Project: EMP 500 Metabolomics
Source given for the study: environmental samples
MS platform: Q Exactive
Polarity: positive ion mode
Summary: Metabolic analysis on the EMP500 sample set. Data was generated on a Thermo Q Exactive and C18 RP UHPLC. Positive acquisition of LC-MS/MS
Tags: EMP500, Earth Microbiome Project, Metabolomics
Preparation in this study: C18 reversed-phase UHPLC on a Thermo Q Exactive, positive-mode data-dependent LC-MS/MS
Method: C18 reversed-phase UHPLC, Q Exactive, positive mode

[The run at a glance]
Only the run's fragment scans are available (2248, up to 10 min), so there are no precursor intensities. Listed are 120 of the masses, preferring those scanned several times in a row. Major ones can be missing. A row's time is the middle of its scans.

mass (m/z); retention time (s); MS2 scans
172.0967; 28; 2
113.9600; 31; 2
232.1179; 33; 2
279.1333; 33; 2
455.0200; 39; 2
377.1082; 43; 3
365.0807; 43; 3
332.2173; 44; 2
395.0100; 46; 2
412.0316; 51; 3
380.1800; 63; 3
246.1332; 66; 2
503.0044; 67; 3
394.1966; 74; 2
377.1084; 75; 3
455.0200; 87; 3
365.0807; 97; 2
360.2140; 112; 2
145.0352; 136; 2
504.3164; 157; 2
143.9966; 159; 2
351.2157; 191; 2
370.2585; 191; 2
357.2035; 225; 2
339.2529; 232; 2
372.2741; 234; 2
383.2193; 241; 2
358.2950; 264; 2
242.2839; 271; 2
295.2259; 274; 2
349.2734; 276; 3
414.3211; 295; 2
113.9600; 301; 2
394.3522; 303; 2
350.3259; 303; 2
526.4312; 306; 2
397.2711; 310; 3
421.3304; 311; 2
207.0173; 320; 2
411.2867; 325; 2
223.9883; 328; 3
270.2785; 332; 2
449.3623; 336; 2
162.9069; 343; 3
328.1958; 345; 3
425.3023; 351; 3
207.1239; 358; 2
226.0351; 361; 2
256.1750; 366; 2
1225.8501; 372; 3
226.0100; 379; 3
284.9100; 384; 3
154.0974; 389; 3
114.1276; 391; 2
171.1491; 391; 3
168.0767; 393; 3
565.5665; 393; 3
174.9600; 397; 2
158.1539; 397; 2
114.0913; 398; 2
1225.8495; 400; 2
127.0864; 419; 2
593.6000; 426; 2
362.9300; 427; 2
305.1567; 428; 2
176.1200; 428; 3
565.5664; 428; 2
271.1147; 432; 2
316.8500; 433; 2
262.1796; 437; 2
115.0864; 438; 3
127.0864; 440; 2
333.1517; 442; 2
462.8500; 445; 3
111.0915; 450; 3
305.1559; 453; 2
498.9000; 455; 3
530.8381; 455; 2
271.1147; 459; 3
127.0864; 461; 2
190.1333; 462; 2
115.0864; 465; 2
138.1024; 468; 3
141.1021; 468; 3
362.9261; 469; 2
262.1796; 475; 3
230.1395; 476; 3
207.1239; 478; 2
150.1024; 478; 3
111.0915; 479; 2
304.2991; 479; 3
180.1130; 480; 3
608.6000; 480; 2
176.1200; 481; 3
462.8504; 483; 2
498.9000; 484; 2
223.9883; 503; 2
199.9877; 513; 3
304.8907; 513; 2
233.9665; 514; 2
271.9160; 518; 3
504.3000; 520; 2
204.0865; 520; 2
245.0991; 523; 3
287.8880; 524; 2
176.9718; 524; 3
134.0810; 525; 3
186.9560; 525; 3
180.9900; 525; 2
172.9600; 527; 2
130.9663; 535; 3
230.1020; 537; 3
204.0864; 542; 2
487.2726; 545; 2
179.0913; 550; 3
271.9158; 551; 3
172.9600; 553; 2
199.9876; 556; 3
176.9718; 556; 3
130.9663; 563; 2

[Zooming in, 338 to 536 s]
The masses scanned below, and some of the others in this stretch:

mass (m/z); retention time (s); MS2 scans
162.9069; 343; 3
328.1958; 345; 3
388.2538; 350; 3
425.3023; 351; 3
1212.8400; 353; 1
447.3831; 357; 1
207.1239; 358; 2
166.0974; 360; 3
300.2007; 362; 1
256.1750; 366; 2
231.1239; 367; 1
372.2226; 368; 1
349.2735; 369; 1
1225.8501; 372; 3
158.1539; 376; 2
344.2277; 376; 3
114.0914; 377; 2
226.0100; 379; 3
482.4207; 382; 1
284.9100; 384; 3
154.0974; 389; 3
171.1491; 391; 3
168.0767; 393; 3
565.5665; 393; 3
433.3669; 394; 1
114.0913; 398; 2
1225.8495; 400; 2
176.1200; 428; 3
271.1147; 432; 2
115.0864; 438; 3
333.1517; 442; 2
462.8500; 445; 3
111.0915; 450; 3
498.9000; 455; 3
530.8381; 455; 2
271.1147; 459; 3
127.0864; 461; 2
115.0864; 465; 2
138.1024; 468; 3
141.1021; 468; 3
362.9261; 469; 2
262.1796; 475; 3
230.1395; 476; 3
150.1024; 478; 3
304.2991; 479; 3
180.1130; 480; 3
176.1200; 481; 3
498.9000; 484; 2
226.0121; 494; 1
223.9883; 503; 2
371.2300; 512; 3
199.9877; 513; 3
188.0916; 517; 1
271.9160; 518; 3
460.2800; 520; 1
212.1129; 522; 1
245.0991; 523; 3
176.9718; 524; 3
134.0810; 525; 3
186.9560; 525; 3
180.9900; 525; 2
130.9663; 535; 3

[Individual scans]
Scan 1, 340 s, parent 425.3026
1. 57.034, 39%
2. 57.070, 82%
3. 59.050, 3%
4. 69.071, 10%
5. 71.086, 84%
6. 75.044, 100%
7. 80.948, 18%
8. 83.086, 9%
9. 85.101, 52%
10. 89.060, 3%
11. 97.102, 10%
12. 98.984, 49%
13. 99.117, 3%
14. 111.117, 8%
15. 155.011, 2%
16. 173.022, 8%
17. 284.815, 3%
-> Tentatively the lipid LPA O-18:0 (C21H45O6P, [M+H]+).
Annotated peaks:
  m/z 57.034 C3H5O+
  m/z 57.070 C4H9+
  m/z 69.071 C5H9+
  m/z 71.086 C5H11+
  m/z 75.044 C3H7O2+
  m/z 83.086 C6H11+
  m/z 85.101 C6H13+
  m/z 97.102 C7H13+
  m/z 98.984 H4O4P+
  m/z 111.117 C8H15+
  m/z 173.022 C3H10O6P+

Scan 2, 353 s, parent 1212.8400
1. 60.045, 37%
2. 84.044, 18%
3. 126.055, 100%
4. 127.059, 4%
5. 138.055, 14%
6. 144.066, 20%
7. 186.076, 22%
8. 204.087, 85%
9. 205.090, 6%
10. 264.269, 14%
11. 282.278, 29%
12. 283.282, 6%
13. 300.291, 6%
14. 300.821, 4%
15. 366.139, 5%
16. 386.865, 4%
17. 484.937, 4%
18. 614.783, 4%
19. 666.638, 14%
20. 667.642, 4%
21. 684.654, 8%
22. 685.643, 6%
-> [M+H]+ of C62H118N2O20; a weak lead is CCCCCCCCCCCCCCCCCCCCCCC(O)C(=O)NC(COC1OC(CO)C(O)C(OC2OC(CO)C(O)C(O)C2NC(C)=O)C1OC1OC(CO)C(O)C(O)C1O)C(O)C(O)CCCCCCCCCCCCCC or something close to it. What was isolated is the M+1 isotope of that ion.

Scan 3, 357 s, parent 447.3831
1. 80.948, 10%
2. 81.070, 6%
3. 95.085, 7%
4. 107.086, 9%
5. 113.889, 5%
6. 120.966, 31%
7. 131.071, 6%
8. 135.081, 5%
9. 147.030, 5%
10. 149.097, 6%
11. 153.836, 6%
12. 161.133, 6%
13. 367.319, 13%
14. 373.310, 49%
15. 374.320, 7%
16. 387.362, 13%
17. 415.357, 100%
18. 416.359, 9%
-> Ion formula probably C29H51O3+.
Annotated peaks:
  m/z 81.070 C6H9+
  m/z 95.085 C7H11+
  m/z 107.086 C8H11+
  m/z 131.071 C6H11O3+
  m/z 135.081 C9H11O+
  m/z 149.097 C10H13O+
  m/z 161.133 C12H17+
  m/z 367.319 C23H43O3+ (loss of C6H8)
  m/z 373.310 C25H41O2+ (loss of C4H10O)
  m/z 387.362 C27H47O+ (loss of C2H4O2)
  m/z 415.357 C28H47O2+ (loss of CH4O)

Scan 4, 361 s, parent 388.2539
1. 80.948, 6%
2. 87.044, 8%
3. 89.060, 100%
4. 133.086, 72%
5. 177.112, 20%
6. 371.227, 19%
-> C16H34O9, seen as [M+NH4]+; assigned to Octaethylene glycol, OCCOCCOCCOCCOCCOCCOCCOCCO.
Annotated peaks:
  m/z 87.044 C4H7O2+
  m/z 89.060 C4H9O2+ (piece *CCOCCO)
  m/z 133.086 C6H13O3+ (piece *CCOCCOCCO)
  m/z 177.112 C8H17O4+ (piece *CCOCCOCCOCCO)
  m/z 371.227 C16H35O9+ (loss of NH3)
Ranked candidates for C16H34O9 [M+NH4]+:
  Octaethylene glycol, OCCOCCOCCOCCOCCOCCOCCOCCO 0.90
  other 0.10

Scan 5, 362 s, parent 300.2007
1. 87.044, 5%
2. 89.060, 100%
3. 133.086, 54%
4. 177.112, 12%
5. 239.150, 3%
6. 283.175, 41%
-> C12H26O7, seen as [M+NH4]+; assigned to Hexaethylene glycol, OCCOCCOCCOCCOCCOCCO.
Annotated peaks:
  m/z 87.044 C4H7O2+
  m/z 89.060 C4H9O2+ (piece *CCOCCO)
  m/z 133.086 C6H13O3+ (piece *CCOCCOCCO)
  m/z 283.175 C12H27O7+ (loss of NH3)
Ranked candidates for C12H26O7 [M+NH4]+:
  Hexaethylene glycol, OCCOCCOCCOCCOCCOCCO 0.95
  other 0.05

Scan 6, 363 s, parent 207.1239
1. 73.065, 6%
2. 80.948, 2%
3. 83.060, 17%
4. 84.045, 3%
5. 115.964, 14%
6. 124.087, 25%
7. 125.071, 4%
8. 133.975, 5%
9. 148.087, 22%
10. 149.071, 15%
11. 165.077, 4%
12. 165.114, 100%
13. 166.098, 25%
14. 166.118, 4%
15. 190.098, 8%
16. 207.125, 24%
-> Composition C10H15N4O+; not identified further.
Annotated peaks:
  m/z 73.065 C4H9O+
  m/z 83.060 C4H7N2+
  m/z 124.087 C6H10N3+ (loss of C4H5NO)
  m/z 125.071 C6H9N2O+ (loss of C4H6N2)
  m/z 148.087 C8H10N3+ (loss of C2H5NO)
  m/z 149.071 C8H9N2O+ (loss of C2H6N2)
  m/z 165.077 C7H9N4O+ (loss of C3H6)
  m/z 165.114 C8H13N4+ (loss of C2H2O)
  m/z 166.098 C8H12N3O+ (loss of C2H3N)
  m/z 190.098 C10H12N3O+ (loss of NH3)
  m/z 207.125 C10H15N4O+ precursor

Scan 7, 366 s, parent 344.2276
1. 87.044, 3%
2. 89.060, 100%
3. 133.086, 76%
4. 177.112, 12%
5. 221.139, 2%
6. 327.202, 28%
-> C14H30O8, seen as [M+NH4]+; assigned to heptaethylene glycol, OCCOCCOCCOCCOCCOCCOCCO. Likely class: Organooxygen compounds.
Annotated peaks:
  m/z 89.060 C4H9O2+ (piece *CCOCCO)
  m/z 133.086 C6H13O3+ (piece *CCOCCOCCO)
  m/z 177.112 C8H17O4+ (piece *CCOCCOCCOCCO)
  m/z 327.202 C14H31O8+ (loss of NH3)
Ranked candidates for C14H30O8 [M+NH4]+:
  heptaethylene glycol, OCCOCCOCCOCCOCCOCCOCCO 0.96
  other 0.04

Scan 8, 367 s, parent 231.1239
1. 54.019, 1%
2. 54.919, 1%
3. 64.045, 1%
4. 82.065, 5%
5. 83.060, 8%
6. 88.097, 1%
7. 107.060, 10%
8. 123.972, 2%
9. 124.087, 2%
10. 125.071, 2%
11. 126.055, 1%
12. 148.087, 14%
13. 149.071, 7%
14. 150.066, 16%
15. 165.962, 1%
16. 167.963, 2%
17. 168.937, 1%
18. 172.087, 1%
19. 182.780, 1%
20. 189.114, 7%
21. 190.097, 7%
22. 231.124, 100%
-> Composition C12H15N4O+; not identified further.
Annotated peaks:
  m/z 82.065 C5H8N+
  m/z 83.060 C4H7N2+
  m/z 107.060 C6H7N2+
  m/z 124.087 C6H10N3+
  m/z 125.071 C6H9N2O+
  m/z 148.087 C8H10N3+ (loss of C4H5NO)
  m/z 149.071 C8H9N2O+ (loss of C4H6N2)
  m/z 150.066 C7H8N3O+ (loss of C5H7N)
  m/z 172.087 C10H10N3+ (loss of C2H5NO)
  m/z 189.114 C10H13N4+ (loss of C2H2O)
  m/z 190.097 C10H12N3O+ (loss of C2H3N)
  m/z 231.124 C12H15N4O+ precursor

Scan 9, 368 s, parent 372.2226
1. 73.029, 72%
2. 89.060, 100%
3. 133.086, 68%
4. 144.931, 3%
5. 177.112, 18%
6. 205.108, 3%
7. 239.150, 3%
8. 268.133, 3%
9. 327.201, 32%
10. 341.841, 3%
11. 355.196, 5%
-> C15H34NO9+; most likely C15H30O9 as [M+NH4]+. No structure assigned.
Annotated peaks:
  m/z 73.029 C3H5O2+
  m/z 89.060 C4H9O2+
  m/z 133.086 C6H13O3+
  m/z 177.112 C8H17O4+
  m/z 327.201 C14H31O8+ (loss of CH3NO)
  m/z 355.196 C15H31O9+ (loss of NH3)
Ranked candidates for C15H30O9 [M+NH4]+:
  O=COCCOCCOCCOCCOCCOCCOCCO (in silico) 0.22
  O=C(O)CCOCCOCCOCCOCCOCCOCCO 0.05
  other 0.73

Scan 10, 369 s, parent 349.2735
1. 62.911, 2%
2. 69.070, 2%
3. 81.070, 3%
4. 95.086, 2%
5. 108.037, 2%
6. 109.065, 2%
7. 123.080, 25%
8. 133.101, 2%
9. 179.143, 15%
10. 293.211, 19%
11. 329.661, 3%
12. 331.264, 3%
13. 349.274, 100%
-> Composition C22H37O3+; not identified further.
Annotated peaks:
  m/z 69.070 C5H9+
  m/z 81.070 C6H9+
  m/z 95.086 C7H11+
  m/z 109.065 C7H9O+
  m/z 123.080 C8H11O+
  m/z 133.101 C10H13+
  m/z 179.143 C12H19O+
  m/z 293.211 C18H29O3+ (loss of C4H8)
  m/z 331.264 C22H35O2+ (loss of H2O)
  m/z 349.274 C22H37O3+ precursor

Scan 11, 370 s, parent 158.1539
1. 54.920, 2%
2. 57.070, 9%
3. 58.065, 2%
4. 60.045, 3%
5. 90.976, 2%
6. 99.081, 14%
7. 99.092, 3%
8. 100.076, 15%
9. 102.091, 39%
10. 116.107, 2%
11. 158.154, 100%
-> C9H20NO+; most likely C9H19NO as [M+H]+. No structure assigned.
Annotated peaks:
  m/z 57.070 C4H9+
  m/z 58.065 C3H8N+
  m/z 60.045 C2H6NO+ (loss of C7H14)
  m/z 99.081 C6H11O+ (loss of C3H9N)
  m/z 100.076 C5H10NO+ (loss of C4H10)
  m/z 102.091 C5H12NO+ (loss of C4H8)
  m/z 116.107 C6H14NO+ (loss of C3H6)
  m/z 158.154 C9H20NO+ precursor
Ranked candidates for C9H19NO [M+H]+:
  N,N-dibutylformamide, CCCCN(C=O)CCCC 0.08
  N-heptylacetamide, CCCCCCCNC(C)=O 0.05
  3-methyl-N-propylpentanamide, CCCNC(=O)CC(C)CC 0.05
  other 0.82

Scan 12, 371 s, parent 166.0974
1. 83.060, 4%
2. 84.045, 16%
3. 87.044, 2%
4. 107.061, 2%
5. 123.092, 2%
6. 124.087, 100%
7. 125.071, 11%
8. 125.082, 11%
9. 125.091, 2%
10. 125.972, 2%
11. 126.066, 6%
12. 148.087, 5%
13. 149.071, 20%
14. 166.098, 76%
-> Composition C8H12N3O+; not identified further.
Annotated peaks:
  m/z 83.060 C4H7N2+ (loss of C4H5NO)
  m/z 84.045 C4H6NO+ (loss of C4H6N2)
  m/z 124.087 C6H10N3+ (loss of C2H2O)
  m/z 125.071 C6H9N2O+ (loss of C2H3N)
  m/z 126.066 C5H8N3O+ (loss of C3H4)
  m/z 148.087 C8H10N3+ (loss of H2O)
  m/z 149.071 C8H9N2O+ (loss of NH3)
  m/z 166.098 C8H12N3O+ precursor

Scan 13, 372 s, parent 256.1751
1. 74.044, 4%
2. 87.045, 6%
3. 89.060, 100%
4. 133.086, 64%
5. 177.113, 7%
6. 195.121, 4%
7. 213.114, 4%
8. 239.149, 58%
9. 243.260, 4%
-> C10H22O6, seen as [M+NH4]+; assigned to pentaethylene glycol, OCCOCCOCCOCCOCCO.
Annotated peaks:
  m/z 87.045 C4H7O2+
  m/z 89.060 C4H9O2+ (piece *CCOCCO)
  m/z 133.086 C6H13O3+ (piece *CCOCCOCCO)
  m/z 177.113 C8H17O4+ (piece *CCOCCOCCOCCO)
  m/z 239.149 C10H23O6+ (loss of NH3)
Ranked candidates for C10H22O6 [M+NH4]+:
  pentaethylene glycol, OCCOCCOCCOCCOCCO 0.91
  other 0.09

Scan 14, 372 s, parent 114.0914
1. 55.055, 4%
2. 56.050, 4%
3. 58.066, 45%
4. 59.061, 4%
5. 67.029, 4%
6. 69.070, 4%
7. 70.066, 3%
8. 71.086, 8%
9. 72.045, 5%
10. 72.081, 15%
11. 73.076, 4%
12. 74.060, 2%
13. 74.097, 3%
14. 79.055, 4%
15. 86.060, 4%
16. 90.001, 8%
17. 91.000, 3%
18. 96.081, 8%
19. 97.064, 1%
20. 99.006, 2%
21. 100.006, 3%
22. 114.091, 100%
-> Composition C6H12NO+; not identified further.
Annotated peaks:
  m/z 55.055 C4H7+ (loss of C2H5NO)
  m/z 56.050 C3H6N+ (loss of C3H6O)
  m/z 58.066 C3H8N+ (loss of C3H4O)
  m/z 69.070 C5H9+ (loss of CH3NO)
  m/z 70.066 C4H8N+ (loss of C2H4O)
  m/z 71.086 C5H11+ (loss of HNCO)
  m/z 72.045 C3H6NO+ (loss of C3H6)
  m/z 72.081 C4H10N+ (loss of C2H2O)
  m/z 79.055 C6H7+ (loss of H2O + NH3)
  m/z 86.060 C4H8NO+ (loss of C2H4)
  m/z 96.081 C6H10N+ (loss of H2O)
  m/z 114.091 C6H12NO+ precursor

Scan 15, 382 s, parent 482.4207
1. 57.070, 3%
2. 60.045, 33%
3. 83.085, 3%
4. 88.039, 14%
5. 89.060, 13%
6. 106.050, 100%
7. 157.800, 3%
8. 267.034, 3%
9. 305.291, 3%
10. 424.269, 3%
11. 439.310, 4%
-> Formula candidates: C29H56NO4+, score 0.64. Assuming C29H56NO4+: fragments: 106.050 C3H8NO3+, 88.039 C3H6NO2+, 60.045 C2H6NO+.

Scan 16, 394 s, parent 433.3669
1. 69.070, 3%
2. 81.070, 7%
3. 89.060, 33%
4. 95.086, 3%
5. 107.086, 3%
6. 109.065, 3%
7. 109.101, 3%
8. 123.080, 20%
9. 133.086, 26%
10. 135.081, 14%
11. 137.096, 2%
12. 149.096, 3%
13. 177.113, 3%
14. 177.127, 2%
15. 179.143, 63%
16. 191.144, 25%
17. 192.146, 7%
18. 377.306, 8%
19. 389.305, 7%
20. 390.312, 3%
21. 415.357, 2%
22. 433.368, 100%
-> Ion formula probably C28H49O3+.
Annotated peaks:
  m/z 69.070 C5H9+
  m/z 81.070 C6H9+
  m/z 95.086 C7H11+
  m/z 107.086 C8H11+
  m/z 109.065 C7H9O+
  m/z 109.101 C8H13+
  m/z 123.080 C8H11O+
  m/z 135.081 C9H11O+
  m/z 149.096 C10H13O+
  m/z 179.143 C12H19O+
  m/z 191.144 C13H19O+
  m/z 377.306 C24H41O3+ (loss of C4H8)
  m/z 389.305 C25H41O3+ (loss of C3H8)
  m/z 433.368 C28H49O3+ precursor

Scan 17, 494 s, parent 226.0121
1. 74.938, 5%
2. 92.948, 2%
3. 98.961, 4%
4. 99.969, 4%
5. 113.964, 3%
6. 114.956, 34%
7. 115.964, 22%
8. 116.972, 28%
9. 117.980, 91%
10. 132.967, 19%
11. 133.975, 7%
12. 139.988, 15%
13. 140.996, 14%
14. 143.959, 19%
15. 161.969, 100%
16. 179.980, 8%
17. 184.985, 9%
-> Likely inorganic or metal-containing ion.

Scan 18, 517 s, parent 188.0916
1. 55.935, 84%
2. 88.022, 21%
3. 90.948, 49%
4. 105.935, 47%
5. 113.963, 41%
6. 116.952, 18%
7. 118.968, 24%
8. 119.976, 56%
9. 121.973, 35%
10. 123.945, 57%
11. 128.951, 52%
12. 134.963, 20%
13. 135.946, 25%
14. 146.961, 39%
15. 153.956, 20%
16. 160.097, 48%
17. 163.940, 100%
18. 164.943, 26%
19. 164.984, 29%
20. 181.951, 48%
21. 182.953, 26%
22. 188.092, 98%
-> Losses from the precursor: CO to 160.097.

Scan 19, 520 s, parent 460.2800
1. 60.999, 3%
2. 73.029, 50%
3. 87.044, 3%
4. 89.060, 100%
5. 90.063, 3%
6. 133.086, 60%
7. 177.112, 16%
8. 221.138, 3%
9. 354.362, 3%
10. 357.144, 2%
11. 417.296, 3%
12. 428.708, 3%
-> Fragments with one fitting formula: 89.060 C4H9O2+, 73.029 C3H5O2+. Formula candidates: C25H38N3O5+, score 0.33; C23H43NO6P+, score 0.31.

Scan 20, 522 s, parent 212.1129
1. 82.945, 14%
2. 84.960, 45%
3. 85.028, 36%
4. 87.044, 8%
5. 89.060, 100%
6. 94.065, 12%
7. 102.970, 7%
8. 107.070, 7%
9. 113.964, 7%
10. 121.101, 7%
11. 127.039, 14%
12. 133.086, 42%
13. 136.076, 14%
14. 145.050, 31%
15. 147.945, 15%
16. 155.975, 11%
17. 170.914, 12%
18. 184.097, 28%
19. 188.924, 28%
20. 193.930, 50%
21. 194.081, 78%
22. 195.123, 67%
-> [M+NH4]+ of C7H14O6; a weak lead is Methyl beta-galactoside, COC1OC(CO)C(O)C(O)C1O or something close to it. Some main peaks are unassigned, so the spectrum may be mixed.

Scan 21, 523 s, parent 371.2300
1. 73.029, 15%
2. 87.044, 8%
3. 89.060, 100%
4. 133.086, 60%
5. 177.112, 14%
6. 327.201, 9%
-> [M+H]+ of C16H34O9; probably Octaethylene glycol, OCCOCCOCCOCCOCCOCCOCCOCCO or a near isomer.
Annotated peaks:
  m/z 73.029 C3H5O2+
  m/z 87.044 C4H7O2+
  m/z 89.060 C4H9O2+
  m/z 133.086 C6H13O3+
  m/z 177.112 C8H17O4+
  m/z 327.201 C14H31O8+ (loss of C2H4O)
Ranked candidates for C16H34O9 [M+H]+:
  Octaethylene glycol, OCCOCCOCCOCCOCCOCCOCCOCCO 0.33
  other 0.67

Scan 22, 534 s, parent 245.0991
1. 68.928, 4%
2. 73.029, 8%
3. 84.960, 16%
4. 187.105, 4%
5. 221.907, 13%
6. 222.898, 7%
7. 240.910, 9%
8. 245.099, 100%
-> Composition C9H18NaO6+; not identified further. This ion alone may not settle the call.

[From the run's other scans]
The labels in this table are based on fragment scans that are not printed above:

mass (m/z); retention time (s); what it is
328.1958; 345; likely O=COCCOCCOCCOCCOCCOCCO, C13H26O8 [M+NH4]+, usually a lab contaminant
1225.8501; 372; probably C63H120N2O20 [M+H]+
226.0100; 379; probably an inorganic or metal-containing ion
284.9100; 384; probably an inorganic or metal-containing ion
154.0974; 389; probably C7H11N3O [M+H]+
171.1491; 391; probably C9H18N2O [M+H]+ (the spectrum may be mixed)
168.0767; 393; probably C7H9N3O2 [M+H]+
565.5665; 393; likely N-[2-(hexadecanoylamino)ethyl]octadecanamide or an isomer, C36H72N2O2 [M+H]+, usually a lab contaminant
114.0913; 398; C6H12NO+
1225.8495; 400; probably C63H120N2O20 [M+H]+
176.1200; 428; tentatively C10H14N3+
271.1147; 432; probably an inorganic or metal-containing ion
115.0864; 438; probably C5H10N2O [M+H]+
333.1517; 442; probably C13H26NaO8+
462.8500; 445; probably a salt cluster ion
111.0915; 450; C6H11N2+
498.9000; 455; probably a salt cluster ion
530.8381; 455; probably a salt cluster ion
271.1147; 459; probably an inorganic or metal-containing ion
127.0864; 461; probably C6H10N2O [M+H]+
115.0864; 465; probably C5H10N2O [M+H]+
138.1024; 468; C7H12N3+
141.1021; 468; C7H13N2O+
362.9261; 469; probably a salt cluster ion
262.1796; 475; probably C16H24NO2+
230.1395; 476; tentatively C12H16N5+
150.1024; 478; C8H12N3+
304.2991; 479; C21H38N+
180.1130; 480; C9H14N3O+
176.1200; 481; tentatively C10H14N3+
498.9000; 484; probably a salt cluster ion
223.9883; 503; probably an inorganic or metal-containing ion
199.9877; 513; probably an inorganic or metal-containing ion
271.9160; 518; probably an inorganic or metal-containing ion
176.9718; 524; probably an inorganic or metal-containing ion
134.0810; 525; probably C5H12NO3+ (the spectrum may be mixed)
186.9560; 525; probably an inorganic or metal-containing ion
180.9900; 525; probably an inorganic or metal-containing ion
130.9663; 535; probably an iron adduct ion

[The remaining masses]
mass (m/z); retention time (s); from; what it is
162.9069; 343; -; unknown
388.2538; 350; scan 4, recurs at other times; Octaethylene glycol, C16H34O9 [M+NH4]+, usually a lab contaminant (perhaps background, or a peak's tail)
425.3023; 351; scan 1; tentatively LPA O-18:0, C21H45O6P [M+H]+
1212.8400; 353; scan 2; perhaps an isotope peak of C62H119N2O20+
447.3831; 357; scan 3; tentatively C29H51O3+
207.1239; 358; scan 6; C10H15N4O+
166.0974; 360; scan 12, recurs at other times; C8H12N3O+ (perhaps background, or a peak's tail)
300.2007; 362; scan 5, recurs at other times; Hexaethylene glycol, C12H26O7 [M+NH4]+, usually a lab contaminant (perhaps background, or a peak's tail)
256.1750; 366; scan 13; pentaethylene glycol, C10H22O6 [M+NH4]+, usually a lab contaminant
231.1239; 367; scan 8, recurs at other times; C12H15N4O+ (perhaps background, or a peak's tail)
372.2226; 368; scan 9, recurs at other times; probably C15H30O9 [M+NH4]+ (perhaps background, or a peak's tail)
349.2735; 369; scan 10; C22H37O3+
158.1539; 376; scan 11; probably C9H19NO [M+H]+
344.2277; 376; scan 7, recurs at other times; heptaethylene glycol, C14H30O8 [M+NH4]+, usually a lab contaminant (perhaps background, or a peak's tail)
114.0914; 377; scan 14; C6H12NO+
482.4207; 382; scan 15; unknown
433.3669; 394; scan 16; tentatively C28H49O3+
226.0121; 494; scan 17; probably an inorganic or metal-containing ion
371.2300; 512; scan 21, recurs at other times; likely Octaethylene glycol or an isomer, C16H34O9 [M+H]+, usually a lab contaminant (perhaps background, or a peak's tail)
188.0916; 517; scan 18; unknown
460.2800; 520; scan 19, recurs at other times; unknown (perhaps background, or a peak's tail)
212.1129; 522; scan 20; tentatively Methyl beta-galactoside or an isomer, C7H14O6 [M+NH4]+ (the spectrum may be mixed)
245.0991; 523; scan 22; probably C9H18NaO6+